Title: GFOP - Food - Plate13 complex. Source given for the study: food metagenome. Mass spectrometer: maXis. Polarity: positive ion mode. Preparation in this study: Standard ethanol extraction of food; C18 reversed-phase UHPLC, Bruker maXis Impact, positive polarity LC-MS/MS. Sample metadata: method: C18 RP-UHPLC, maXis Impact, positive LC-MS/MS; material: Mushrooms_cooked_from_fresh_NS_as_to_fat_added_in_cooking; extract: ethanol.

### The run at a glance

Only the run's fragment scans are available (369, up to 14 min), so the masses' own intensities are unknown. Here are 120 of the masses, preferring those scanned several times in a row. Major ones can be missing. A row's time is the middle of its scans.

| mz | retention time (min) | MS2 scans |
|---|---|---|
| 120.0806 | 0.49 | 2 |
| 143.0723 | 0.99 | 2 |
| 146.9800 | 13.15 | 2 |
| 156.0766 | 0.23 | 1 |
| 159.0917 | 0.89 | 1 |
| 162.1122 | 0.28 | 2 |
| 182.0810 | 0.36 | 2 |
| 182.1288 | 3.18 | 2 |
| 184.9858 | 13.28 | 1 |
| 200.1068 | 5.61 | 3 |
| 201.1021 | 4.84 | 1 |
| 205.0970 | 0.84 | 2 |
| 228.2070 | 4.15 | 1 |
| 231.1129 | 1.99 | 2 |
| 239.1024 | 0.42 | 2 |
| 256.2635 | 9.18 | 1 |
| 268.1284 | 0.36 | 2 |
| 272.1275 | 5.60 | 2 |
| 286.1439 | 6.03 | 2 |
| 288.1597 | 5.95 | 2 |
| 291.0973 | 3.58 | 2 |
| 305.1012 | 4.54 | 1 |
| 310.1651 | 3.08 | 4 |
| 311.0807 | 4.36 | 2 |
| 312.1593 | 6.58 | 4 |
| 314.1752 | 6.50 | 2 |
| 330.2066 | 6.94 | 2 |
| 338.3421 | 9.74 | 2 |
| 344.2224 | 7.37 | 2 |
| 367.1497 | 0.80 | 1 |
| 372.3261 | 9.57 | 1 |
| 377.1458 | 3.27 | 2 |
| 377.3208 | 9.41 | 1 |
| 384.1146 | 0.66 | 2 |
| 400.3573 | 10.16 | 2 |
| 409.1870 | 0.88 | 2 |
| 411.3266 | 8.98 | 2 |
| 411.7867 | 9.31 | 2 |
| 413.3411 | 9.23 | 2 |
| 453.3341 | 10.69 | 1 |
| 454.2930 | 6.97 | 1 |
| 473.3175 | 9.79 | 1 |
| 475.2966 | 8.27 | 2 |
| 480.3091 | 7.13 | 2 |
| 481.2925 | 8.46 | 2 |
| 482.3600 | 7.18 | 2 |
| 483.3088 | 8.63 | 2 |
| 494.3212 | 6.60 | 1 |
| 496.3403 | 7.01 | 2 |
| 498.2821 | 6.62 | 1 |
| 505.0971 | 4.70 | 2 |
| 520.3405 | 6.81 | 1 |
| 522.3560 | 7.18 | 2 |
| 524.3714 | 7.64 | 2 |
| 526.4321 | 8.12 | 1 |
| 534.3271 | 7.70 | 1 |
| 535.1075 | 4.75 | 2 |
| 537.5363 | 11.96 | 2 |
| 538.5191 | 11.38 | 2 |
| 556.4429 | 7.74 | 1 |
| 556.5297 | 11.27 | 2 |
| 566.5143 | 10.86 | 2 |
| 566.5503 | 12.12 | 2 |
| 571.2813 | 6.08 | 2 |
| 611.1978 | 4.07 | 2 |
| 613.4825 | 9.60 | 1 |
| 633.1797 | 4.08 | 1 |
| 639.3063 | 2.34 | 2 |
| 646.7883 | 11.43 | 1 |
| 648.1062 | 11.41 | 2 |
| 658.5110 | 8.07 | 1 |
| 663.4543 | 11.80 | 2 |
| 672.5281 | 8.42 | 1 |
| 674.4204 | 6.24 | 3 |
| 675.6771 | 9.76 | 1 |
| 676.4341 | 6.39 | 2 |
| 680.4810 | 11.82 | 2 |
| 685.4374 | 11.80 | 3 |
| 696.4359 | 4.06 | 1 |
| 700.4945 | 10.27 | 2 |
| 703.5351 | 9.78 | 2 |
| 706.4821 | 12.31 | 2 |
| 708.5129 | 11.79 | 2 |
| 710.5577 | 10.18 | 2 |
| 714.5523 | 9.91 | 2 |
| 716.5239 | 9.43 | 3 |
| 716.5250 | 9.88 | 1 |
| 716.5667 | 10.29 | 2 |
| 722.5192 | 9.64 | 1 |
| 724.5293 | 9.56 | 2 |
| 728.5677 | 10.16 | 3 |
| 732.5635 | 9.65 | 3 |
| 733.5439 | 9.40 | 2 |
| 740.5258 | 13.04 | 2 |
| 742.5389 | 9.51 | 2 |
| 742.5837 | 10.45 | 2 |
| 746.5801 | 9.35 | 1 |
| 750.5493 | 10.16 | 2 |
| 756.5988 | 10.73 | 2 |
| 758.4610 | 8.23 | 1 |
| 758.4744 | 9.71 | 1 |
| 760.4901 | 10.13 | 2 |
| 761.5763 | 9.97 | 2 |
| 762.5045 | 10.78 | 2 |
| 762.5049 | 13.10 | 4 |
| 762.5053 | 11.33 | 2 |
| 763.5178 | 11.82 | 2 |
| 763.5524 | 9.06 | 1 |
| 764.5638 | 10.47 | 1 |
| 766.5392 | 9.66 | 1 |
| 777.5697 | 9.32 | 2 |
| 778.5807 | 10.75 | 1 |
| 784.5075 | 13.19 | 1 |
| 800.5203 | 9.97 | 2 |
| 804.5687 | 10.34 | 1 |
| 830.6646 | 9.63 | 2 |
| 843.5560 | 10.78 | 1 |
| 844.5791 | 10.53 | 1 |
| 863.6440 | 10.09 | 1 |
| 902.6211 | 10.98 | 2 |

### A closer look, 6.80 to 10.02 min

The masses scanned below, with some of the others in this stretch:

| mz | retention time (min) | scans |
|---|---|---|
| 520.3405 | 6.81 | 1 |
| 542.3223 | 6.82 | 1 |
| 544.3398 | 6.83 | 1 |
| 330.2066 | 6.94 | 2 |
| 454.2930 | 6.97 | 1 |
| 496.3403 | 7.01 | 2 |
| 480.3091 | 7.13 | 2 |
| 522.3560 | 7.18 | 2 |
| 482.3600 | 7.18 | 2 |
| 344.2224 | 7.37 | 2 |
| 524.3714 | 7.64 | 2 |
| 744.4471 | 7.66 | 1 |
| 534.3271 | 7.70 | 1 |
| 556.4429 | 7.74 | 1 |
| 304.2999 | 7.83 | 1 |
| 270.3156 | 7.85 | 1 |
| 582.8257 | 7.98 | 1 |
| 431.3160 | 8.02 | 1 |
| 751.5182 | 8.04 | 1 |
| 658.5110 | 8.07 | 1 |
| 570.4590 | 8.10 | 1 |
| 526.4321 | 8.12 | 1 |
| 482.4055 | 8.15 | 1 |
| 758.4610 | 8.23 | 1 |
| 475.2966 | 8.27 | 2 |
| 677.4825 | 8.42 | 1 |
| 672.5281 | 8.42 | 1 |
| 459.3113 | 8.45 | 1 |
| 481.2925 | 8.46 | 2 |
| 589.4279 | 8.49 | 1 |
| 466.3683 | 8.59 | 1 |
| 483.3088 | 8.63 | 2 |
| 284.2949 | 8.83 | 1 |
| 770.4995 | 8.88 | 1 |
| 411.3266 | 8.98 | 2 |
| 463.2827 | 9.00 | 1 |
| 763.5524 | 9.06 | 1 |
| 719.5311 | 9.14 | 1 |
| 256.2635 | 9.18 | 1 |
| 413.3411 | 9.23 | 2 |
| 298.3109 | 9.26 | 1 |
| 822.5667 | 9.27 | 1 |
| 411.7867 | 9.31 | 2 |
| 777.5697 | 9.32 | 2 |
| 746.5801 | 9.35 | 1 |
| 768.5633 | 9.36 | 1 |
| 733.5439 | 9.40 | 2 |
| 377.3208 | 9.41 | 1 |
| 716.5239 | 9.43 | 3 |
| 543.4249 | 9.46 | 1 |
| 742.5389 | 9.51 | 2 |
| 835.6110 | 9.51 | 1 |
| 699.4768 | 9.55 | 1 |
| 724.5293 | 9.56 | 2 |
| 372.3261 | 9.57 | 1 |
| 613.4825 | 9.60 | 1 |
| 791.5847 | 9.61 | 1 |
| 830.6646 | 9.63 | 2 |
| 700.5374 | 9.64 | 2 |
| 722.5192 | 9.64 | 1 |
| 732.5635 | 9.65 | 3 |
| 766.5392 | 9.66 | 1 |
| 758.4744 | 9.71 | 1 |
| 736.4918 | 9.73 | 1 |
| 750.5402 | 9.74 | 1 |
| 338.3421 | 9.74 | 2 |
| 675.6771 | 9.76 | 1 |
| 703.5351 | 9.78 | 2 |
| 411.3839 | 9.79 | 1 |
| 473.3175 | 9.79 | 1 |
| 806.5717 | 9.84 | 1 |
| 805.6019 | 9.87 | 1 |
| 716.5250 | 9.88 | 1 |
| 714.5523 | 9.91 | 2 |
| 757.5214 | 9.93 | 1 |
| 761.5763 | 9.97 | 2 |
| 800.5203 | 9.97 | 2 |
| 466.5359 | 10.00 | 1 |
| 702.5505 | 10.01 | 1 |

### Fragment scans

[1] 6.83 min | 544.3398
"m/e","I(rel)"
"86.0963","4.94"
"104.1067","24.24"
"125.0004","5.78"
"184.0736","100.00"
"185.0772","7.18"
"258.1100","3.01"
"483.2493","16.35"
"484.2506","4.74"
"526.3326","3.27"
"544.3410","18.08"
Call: Likely the lipid LPC 20:4 (C28H50NO7P, [M+H]+).
Annotated peaks:
544.3410 = precursor
184.0736 = C5H15NO4P+
125.0004 = C2H6O4P+
104.1067 = C5H14NO+
86.0963 = C5H12N+

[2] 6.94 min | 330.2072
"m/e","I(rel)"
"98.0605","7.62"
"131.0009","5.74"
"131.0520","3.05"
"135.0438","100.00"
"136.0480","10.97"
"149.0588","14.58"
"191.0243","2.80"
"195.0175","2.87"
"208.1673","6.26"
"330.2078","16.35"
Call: Composition C20H28NO3+; not identified further. Class: Benzodioxoles.
Annotated peaks:
330.2078 = precursor
149.0588 = C9H9O2+
135.0438 = C8H7O2+
98.0605 = C5H8NO+

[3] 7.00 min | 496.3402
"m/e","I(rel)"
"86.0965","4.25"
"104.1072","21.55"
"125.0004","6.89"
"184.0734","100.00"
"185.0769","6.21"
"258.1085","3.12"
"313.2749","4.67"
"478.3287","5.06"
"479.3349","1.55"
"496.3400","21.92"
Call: Level 3: LPC 16:0 | C24H50NO7P | [M+H]+. Branching and the place of the chain on the backbone are not determined.
Annotated peaks:
496.3400 = precursor
478.3287 = C24H49NO6P+ (loss of H2O)
313.2749 = C19H37O3+
184.0734 = C5H15NO4P+
125.0004 = C2H6O4P+
104.1072 = C5H14NO+
86.0965 = C5H12N+

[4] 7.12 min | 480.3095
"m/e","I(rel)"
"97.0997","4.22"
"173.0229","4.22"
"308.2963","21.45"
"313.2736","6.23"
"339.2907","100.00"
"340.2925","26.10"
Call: Level 3: LPE 18:1 | C23H46NO7P | [M+H]+.
Annotated peaks:
339.2907 = C21H39O3+
313.2736 = C19H37O3+

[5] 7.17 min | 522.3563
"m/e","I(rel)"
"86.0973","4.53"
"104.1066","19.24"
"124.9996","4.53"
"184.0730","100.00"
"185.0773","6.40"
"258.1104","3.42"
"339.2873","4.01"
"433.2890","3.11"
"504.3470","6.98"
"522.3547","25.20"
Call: lysophosphatidylcholine; LPC 18:1; C26H52NO7P; [M+H]+. The chain is known only by its carbons and double bonds.
Annotated peaks:
522.3547 = precursor
184.0730 = C5H15NO4P+
124.9996 = C2H6O4P+
104.1066 = C5H14NO+
86.0973 = C5H12N+

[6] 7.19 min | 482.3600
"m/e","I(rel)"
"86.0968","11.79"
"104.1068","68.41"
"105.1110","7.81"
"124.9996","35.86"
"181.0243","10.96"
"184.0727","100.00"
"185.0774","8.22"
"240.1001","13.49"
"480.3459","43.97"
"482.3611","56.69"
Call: Likely the lipid LPC O-16:0 (C24H52NO6P, [M+H]+).
Annotated peaks:
482.3611 = precursor
240.1001 = C8H19NO5P+
184.0727 = C5H15NO4P+
124.9996 = C2H6O4P+
104.1068 = C5H14NO+
86.0968 = C5H12N+

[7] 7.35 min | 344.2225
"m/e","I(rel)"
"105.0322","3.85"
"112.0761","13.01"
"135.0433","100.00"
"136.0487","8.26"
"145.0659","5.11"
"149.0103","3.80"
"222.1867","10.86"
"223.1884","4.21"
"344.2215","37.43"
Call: Formula C21H29NO3, ion [M+H]+. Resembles Piperolein B (C1Oc2ccc(C=CCCCCCCC(=O)N3CCCCC3)cc2O1) but not peak for peak; possibly an isomer.
Annotated peaks:
344.2215 = precursor
135.0433 = C8H7O2+
112.0761 = C6H10NO+

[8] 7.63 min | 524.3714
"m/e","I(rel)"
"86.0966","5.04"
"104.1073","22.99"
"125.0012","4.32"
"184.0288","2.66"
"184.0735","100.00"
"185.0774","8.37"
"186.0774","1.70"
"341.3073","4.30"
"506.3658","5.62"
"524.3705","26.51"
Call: lysophosphatidylcholine; LPC 18:0; C26H54NO7P; [M+H]+. Branching and the place of the chain on the backbone are not determined.
Annotated peaks:
524.3705 = precursor
184.0735 = C5H15NO4P+
104.1073 = C5H14NO+
86.0966 = C5H12N+

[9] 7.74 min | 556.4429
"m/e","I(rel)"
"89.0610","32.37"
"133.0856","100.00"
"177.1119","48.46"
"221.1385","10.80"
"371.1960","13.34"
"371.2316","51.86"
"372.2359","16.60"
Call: [M+NH4]+ of C28H58O9; a weak lead is Octaethylene glycol monododecyl ether, CCCCCCCCCCCCOCCOCCOCCOCCOCCOCCOCCOCCO or something close to it. Class: Organooxygen compounds. This scan alone may not settle the call.
Annotated peaks:
221.1385 = C10H21O5+
177.1119 = C8H17O4+
133.0856 = C6H13O3+

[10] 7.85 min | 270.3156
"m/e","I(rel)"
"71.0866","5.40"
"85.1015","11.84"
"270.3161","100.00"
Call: Composition C18H40N+; not identified further.
Annotated peaks:
270.3161 = precursor
85.1015 = C6H13+

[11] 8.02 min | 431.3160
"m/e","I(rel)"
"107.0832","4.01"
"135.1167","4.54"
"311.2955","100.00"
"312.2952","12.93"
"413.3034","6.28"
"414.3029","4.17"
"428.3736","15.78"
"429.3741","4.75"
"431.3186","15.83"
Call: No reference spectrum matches. Ranked ion formulas (unconfirmed): C27H43O4+ 0.91. Top candidate: [M+H]+ of C27H42O4. If C27H43O4+: peaks explained: 413.3034 C27H41O3+, 311.2955 C20H39O2+, 135.1167 C10H15+.

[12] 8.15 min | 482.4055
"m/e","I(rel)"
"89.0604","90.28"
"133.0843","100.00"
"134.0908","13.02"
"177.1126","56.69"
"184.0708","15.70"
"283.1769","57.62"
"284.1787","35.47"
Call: Composition C25H56NO7+; not identified further. This scan alone may not settle the call.

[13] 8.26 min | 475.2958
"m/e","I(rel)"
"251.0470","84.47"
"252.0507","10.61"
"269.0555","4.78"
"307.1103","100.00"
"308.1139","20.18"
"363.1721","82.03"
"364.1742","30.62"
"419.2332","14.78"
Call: Likely formula C28H43O4P ([M+H]+, ion C28H44O4P+).
Annotated peaks:
419.2332 = C24H36O4P+ (loss of C4H8)
363.1721 = C20H28O4P+
307.1103 = C16H20O4P+
251.0470 = C12H12O4P+

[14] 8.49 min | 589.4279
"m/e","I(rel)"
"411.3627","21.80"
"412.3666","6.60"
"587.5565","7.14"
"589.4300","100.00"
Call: Composition C30H62NaO9+; not identified further. This ion alone may not settle the call.

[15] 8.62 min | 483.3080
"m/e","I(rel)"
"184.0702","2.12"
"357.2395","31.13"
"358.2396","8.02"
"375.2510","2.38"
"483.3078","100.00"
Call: Ion formula probably C28H44NaO5+.
Annotated peaks:
483.3078 = precursor
357.2395 = C21H34NaO3+

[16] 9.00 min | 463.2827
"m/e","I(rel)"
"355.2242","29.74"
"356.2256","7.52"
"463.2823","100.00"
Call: Likely formula C28H40O4 ([M+Na]+, ion C28H40NaO4+).
Possible structures for C28H40O4 [M+Na]+ (probability):
Jiangxienone, CC(C)C(C)C=CC(C)C1CCC2C(=CC(=O)OC3(C)CCC=CC3=O)C(=O)CCC21C: 0.48
none of these: 0.52
Annotated peaks:
463.2823 = precursor
355.2242 = C21H32NaO3+

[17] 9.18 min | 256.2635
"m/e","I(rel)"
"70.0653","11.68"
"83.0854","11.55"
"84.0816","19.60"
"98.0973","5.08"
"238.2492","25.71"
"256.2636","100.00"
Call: Likely formula C16H33NO ([M+H]+, ion C16H34NO+).
Annotated peaks:
256.2636 = precursor
98.0973 = C6H12N+
84.0816 = C5H10N+
83.0854 = C6H11+
70.0653 = C4H8N+

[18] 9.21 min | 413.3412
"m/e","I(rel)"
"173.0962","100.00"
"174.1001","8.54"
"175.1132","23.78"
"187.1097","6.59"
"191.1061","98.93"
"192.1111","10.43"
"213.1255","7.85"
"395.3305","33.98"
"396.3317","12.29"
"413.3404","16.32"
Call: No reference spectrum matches. Ranked ion formulas (unconfirmed): C28H45O2+ 0.95. If C28H45O2+: peaks explained: 395.3305 C28H43O+, 191.1061 C12H15O2+, 173.0962 C12H13O+. Precursor loses H2O to 395.3305.

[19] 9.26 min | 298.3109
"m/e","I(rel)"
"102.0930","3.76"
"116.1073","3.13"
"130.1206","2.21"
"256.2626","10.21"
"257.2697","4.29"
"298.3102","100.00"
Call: Likely formula C19H39NO ([M+H]+, ion C19H40NO+).
Annotated peaks:
298.3102 = precursor
256.2626 = C16H34NO+ (loss of C3H6)
116.1073 = C6H14NO+

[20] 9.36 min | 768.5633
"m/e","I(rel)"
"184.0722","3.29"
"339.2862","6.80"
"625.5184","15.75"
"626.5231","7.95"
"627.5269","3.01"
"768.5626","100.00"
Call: Likely the lipid HexCer 35:1;O4 (C41H79NO10, [M+Na]+). This ion alone may not settle the call.
Annotated peaks:
768.5626 = precursor
339.2862 = C19H40NaO3+

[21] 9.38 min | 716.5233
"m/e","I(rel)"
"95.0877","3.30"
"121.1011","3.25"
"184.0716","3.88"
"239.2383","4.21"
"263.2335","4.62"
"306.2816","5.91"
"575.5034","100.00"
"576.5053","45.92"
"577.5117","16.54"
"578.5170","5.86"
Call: Lipid: PE 34:2 (C39H74NO8P, [M+H]+). Only the total of carbons and double bonds is known.
Annotated peaks:
575.5034 = C37H67O4+

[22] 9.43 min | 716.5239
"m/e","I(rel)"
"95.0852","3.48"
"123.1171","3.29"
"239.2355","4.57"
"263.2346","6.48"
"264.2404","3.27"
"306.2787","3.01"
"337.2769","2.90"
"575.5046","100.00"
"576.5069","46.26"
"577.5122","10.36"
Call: PE 34:2, C39H74NO8P, [M+H]+; phosphatidylethanolamine by its class-specific fragments.
Annotated peaks:
575.5046 = C37H67O4+

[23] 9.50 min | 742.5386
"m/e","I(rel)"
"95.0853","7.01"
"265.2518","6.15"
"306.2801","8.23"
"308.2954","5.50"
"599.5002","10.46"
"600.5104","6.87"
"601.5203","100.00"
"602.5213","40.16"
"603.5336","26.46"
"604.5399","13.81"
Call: Fragments are those of a phosphatidylethanolamine. Mass fits PE 36:3, C41H76NO8P, as [M+H]+.
Annotated peaks:
603.5336 = C39H71O4+
601.5203 = C39H69O4+
600.5104 = C35H71NO4P+
599.5002 = C39H67O4+
308.2954 = C20H38NO+
306.2801 = C20H36NO+
265.2518 = C18H33O+
95.0853 = C7H11+

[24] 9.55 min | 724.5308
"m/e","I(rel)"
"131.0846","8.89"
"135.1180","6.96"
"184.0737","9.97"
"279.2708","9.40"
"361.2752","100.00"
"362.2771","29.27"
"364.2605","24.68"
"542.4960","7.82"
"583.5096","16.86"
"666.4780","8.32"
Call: Composition C41H75NO7P+; not identified further. Class: Glycerophospholipids.
Annotated peaks:
583.5096 = C39H67O3+
364.2605 = C18H39NO4P+
184.0737 = C5H15NO4P+
131.0846 = C10H11+

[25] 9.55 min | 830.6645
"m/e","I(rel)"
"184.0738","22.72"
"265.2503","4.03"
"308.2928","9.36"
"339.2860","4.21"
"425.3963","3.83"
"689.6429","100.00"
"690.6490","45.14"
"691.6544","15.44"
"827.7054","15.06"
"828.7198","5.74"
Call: Composition C47H93NO8P+; not identified further.
Annotated peaks:
689.6429 = C45H85O4+
184.0738 = C5H15NO4P+

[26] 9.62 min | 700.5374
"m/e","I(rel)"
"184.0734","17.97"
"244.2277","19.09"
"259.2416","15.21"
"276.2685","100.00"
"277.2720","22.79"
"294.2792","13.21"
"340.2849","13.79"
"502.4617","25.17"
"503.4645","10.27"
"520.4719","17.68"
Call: [M+H]+ of HexCer 33:2;O3, C39H73NO9.
Annotated peaks:
520.4719 = C33H62NO3+
502.4617 = C33H60NO2+
340.2849 = C20H38NO3+
294.2792 = C19H36NO+
276.2685 = C19H34N+
259.2416 = C19H31+
244.2277 = C14H30NO2+

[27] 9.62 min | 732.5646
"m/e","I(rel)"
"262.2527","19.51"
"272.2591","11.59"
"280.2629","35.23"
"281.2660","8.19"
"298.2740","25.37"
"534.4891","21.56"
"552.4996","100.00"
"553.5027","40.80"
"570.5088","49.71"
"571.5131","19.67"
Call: Likely formula C40H77NO10 ([M+H]+, ion C40H78NO10+). Class: Sphingolipids.
Annotated peaks:
570.5088 = C34H68NO5+
552.4996 = C34H66NO4+
534.4891 = C34H64NO3+
298.2740 = C18H36NO2+
280.2629 = C18H34NO+
272.2591 = C16H34NO2+
262.2527 = C18H32N+

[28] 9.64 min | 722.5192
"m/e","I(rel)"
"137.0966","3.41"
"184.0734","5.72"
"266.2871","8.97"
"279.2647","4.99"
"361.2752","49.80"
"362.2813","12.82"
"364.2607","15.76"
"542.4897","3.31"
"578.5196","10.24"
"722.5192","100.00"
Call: Appears at about the same time as scan 26, and the two masses fit one molecule, C39H73NO9, as [M+H]+ there and [M+Na]+ here. Likely the lipid HexCer 33:2;O3 (C39H73NO9, [M+Na]+). This ion alone may not settle the call.
Annotated peaks:
722.5192 = precursor
542.4897 = C34H65NNaO2+
279.2647 = C17H36NaO+
137.0966 = C9H13O+

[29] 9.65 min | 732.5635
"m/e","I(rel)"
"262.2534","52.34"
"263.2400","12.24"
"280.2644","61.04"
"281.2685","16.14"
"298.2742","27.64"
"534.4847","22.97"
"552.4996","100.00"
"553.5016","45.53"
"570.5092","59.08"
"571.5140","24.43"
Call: Likely formula C40H77NO10 ([M+H]+, ion C40H78NO10+).
Annotated peaks:
570.5092 = C34H68NO5+
552.4996 = C34H66NO4+
298.2742 = C18H36NO2+
280.2644 = C18H34NO+
262.2534 = C18H32N+

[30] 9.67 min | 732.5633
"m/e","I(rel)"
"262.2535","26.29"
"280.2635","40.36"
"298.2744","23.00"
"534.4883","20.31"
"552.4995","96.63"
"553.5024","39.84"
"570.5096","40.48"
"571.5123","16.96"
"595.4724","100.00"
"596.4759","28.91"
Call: Composition C40H78NO10+; not identified further.
Annotated peaks:
570.5096 = C34H68NO5+
552.4995 = C34H66NO4+
534.4883 = C34H64NO3+
298.2744 = C18H36NO2+
280.2635 = C18H34NO+
262.2535 = C18H32N+

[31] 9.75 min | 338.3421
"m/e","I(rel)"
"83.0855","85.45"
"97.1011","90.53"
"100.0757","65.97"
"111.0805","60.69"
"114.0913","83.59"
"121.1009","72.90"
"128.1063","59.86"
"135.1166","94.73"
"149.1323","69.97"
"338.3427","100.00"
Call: Composition C22H44NO+; not identified further.
Annotated peaks:
338.3427 = precursor
149.1323 = C11H17+
135.1166 = C10H15+
128.1063 = C7H14NO+
121.1009 = C9H13+
114.0913 = C6H12NO+
111.0805 = C7H11O+
100.0757 = C5H10NO+
97.1011 = C7H13+
83.0855 = C6H11+

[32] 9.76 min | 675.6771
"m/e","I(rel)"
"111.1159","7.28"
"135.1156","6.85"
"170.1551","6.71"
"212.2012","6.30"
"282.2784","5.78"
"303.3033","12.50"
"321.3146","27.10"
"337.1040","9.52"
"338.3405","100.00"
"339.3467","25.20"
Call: A weak lead: FA 22:1 amide, C22H43NO, [2M+H]+. This ion alone may not settle the call.
Annotated peaks:
338.3405 = C22H44NO+
321.3146 = C22H41O+
303.3033 = C22H39+
282.2784 = C18H36NO+
212.2012 = C13H26NO+
111.1159 = C8H15+

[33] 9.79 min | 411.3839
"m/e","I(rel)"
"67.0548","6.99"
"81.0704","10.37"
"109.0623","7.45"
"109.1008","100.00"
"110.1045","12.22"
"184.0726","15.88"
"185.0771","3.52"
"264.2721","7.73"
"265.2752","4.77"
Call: Likely formula C26H50O3 ([M+H]+, ion C26H51O3+). This scan alone may not settle the call.
Annotated peaks:
109.1008 = C8H13+
81.0704 = C6H9+
67.0548 = C5H7+

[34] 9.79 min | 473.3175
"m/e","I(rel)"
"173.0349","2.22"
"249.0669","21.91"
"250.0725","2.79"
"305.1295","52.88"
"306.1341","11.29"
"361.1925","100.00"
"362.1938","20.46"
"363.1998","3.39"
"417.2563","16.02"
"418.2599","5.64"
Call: Likely formula C29H45O3P ([M+H]+, ion C29H46O3P+). Class: Benzene and substituted derivatives.
Possible structures for C29H45O3P [M+H]+ (probability):
CC(C)(C)c1ccc(OP(C)(=O)Oc2ccc(C(C)(C)C)cc2C(C)(C)C)c(C(C)(C)C)c1: 0.25
bis(2,4-ditert-butylphenyl) methyl phosphite, COP(Oc1ccc(C(C)(C)C)cc1C(C)(C)C)Oc1ccc(C(C)(C)C)cc1C(C)(C)C: 0.14
Cc1cc(C(C)(C)C)c(OP(O)Oc2ccc(C(C)(C)C)cc2C(C)(C)C)c(C(C)(C)C)c1: 0.11
none of these: 0.50
Annotated peaks:
417.2563 = C25H38O3P+ (loss of C4H8)
361.1925 = C21H30O3P+
305.1295 = C17H22O3P+
249.0669 = C13H14O3P+

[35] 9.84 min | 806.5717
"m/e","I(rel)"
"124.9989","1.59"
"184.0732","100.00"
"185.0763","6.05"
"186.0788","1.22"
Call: Likely formula C46H80NO8P ([M+H]+, ion C46H81NO8P+). Class: Glycerophospholipids.
Annotated peaks:
184.0732 = C5H15NO4P+

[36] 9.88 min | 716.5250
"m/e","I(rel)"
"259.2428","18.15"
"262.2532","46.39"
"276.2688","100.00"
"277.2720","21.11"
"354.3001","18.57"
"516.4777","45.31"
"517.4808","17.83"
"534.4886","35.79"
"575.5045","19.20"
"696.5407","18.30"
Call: Ion formula probably C39H75NO8P+. This scan alone may not settle the call.
Annotated peaks:
575.5045 = C37H67O4+
534.4886 = C34H64NO3+
516.4777 = C34H62NO2+
354.3001 = C21H40NO3+
276.2688 = C19H34N+
262.2532 = C18H32N+
259.2428 = C19H31+

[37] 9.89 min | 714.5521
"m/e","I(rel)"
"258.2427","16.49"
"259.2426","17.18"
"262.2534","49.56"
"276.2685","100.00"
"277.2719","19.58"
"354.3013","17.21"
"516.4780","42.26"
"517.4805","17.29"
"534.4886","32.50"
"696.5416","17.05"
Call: Likely formula C40H75NO9 ([M+H]+, ion C40H76NO9+). Class: Sphingolipids.
Annotated peaks:
696.5416 = C40H74NO8+ (loss of H2O)
534.4886 = C34H64NO3+
516.4780 = C34H62NO2+
354.3013 = C21H40NO3+
276.2685 = C19H34N+
262.2534 = C18H32N+
259.2426 = C19H31+
258.2427 = C15H32NO2+

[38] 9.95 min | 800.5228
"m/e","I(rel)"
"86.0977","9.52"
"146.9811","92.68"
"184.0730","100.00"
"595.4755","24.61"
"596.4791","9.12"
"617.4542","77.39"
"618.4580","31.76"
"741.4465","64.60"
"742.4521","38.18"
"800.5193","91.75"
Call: Composition C44H76NNaO8P+; not identified further. Class: Glycerophospholipids.
Annotated peaks:
800.5193 = precursor
742.4521 = C41H68NaO8P+•
741.4465 = C41H67NaO8P+ (loss of C3H9N)
146.9811 = C2H5NaO4P+

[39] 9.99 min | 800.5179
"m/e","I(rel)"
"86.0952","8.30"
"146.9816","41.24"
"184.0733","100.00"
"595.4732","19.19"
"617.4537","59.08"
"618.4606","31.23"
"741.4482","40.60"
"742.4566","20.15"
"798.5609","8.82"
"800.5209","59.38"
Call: Composition C44H76NNaO8P+; not identified further. Class: Glycerophospholipids.
Annotated peaks:
800.5209 = precursor
742.4566 = C41H68NaO8P+•
741.4482 = C41H67NaO8P+ (loss of C3H9N)
618.4606 = C35H66NNaO4P+
595.4732 = C39H63O4+
146.9816 = C2H5NaO4P+

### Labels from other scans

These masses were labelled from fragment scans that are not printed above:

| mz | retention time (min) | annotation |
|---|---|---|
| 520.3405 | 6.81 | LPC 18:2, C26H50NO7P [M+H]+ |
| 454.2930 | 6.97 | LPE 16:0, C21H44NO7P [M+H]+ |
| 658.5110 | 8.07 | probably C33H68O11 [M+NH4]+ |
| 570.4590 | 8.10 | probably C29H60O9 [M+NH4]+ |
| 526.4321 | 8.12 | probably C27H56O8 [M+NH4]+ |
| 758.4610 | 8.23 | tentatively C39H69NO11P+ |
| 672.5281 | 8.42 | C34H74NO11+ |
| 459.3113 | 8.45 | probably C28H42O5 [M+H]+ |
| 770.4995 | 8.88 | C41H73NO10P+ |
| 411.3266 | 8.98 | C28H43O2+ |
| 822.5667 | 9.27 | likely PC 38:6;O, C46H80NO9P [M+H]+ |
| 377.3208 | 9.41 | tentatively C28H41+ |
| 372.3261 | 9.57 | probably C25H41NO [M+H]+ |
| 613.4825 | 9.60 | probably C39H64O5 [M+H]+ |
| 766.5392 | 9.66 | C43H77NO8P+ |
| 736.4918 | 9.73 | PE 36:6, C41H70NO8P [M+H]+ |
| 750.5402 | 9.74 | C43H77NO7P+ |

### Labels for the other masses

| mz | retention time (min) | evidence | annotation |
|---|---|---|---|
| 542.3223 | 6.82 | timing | probably [M+Na]+ of the molecule that gives 520.3405 (LPC 18:2) |
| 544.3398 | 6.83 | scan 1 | likely LPC 20:4, C28H50NO7P [M+H]+ |
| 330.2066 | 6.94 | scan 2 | C20H28NO3+ |
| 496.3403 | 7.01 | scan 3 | LPC 16:0, C24H50NO7P [M+H]+ |
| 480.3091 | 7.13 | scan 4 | LPE 18:1, C23H46NO7P [M+H]+ |
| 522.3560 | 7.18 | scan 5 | LPC 18:1, C26H52NO7P [M+H]+ |
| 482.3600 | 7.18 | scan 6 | likely LPC O-16:0, C24H52NO6P [M+H]+ |
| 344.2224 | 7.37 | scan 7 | tentatively Piperolein B or an isomer, C21H29NO3 [M+H]+ |
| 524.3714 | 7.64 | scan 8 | LPC 18:0, C26H54NO7P [M+H]+ |
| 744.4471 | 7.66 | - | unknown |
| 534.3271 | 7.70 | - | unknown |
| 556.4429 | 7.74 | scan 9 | tentatively Octaethylene glycol monododecyl ether or an isomer, C28H58O9 [M+NH4]+, usually a lab contaminant |
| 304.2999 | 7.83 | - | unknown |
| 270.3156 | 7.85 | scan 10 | C18H40N+ |
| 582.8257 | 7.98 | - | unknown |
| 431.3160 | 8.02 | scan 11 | unknown |
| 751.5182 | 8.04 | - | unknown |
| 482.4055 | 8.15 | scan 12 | probably C25H56NO7+ |
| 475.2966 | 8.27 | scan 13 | probably C28H43O4P [M+H]+ |
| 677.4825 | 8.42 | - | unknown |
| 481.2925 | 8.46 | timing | probably [M+Na]+ of the molecule that gives 459.3113 (C28H42O5) |
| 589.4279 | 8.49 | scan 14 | probably C30H62NaO9+ |
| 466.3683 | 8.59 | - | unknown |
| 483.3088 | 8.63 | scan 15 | tentatively C28H44NaO5+ |
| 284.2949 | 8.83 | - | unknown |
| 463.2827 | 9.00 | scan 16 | probably C28H40O4 [M+Na]+ |
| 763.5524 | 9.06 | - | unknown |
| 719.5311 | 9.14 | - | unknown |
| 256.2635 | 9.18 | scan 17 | probably C16H33NO [M+H]+ |
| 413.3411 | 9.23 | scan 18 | unknown |
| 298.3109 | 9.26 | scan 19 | probably C19H39NO [M+H]+ |
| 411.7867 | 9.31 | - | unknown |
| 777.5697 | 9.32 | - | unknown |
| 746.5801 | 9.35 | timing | probably [M+H]+ of the molecule that gives 768.5633 (likely HexCer 35:1;O4) |
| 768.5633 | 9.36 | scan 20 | likely HexCer 35:1;O4, C41H79NO10 [M+Na]+ |
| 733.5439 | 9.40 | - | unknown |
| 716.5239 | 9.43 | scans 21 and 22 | PE 34:2, C39H74NO8P [M+H]+ |
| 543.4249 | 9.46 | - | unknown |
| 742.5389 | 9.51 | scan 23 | PE 36:3, C41H76NO8P [M+H]+ |
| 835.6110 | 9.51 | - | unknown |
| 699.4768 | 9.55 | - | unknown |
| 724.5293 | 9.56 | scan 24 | C41H75NO7P+ |
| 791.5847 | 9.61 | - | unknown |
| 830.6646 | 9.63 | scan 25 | C47H93NO8P+ |
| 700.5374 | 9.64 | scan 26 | HexCer 33:2;O3, C39H73NO9 [M+H]+ |
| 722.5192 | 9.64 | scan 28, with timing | probably [M+Na]+ of the molecule that gives 700.5374 (HexCer 33:2;O3) |
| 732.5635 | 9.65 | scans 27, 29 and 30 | probably C40H77NO10 [M+H]+ |
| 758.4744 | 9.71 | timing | probably [M+Na]+ of the molecule that gives 736.4918 (PE 36:6) |
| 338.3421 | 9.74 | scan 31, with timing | probably [M+H]+ of the molecule that gives 675.6771 (tentatively FA 22:1 amide), usually a lab contaminant |
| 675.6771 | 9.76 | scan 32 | tentatively FA 22:1 amide, C22H43NO [2M+H]+, usually a lab contaminant |
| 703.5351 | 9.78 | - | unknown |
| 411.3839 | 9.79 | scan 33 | probably C26H50O3 [M+H]+ |
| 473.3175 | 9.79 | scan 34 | probably C29H45O3P [M+H]+ |
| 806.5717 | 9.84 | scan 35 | probably C46H80NO8P [M+H]+ |
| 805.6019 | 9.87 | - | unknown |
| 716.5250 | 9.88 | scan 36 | tentatively C39H75NO8P+ |
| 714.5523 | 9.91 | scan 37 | probably C40H75NO9 [M+H]+ |
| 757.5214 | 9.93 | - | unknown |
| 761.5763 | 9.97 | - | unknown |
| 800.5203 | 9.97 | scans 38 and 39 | C44H76NNaO8P+ |
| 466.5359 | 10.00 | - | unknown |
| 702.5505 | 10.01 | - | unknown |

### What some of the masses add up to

- At 6.81 min, 2 masses probably come from one molecule, LPC 18:2 (C26H50NO7P): 520.3405 [M+H]+ and 542.3223 [M+Na]+.
- At 8.45 min, 2 masses probably come from one molecule, C28H42O5: 459.3113 [M+H]+ and 481.2925 [M+Na]+.
- At 9.36 min, 2 masses probably come from one molecule, likely HexCer 35:1;O4 (C41H79NO10): 768.5633 [M+Na]+ and 746.5801 [M+H]+.
- At 9.64 min, 2 masses probably come from one molecule, HexCer 33:2;O3 (C39H73NO9): 700.5374 [M+H]+ and 722.5192 [M+Na]+.
- At 9.73 min, 2 masses probably come from one molecule, PE 36:6 (C41H70NO8P): 736.4918 [M+H]+ and 758.4744 [M+Na]+.
- At 9.76 min, 2 masses probably come from one molecule, tentatively FA 22:1 amide (C22H43NO), usually a lab contaminant: 675.6771 [2M+H]+ and 338.3421 [M+H]+.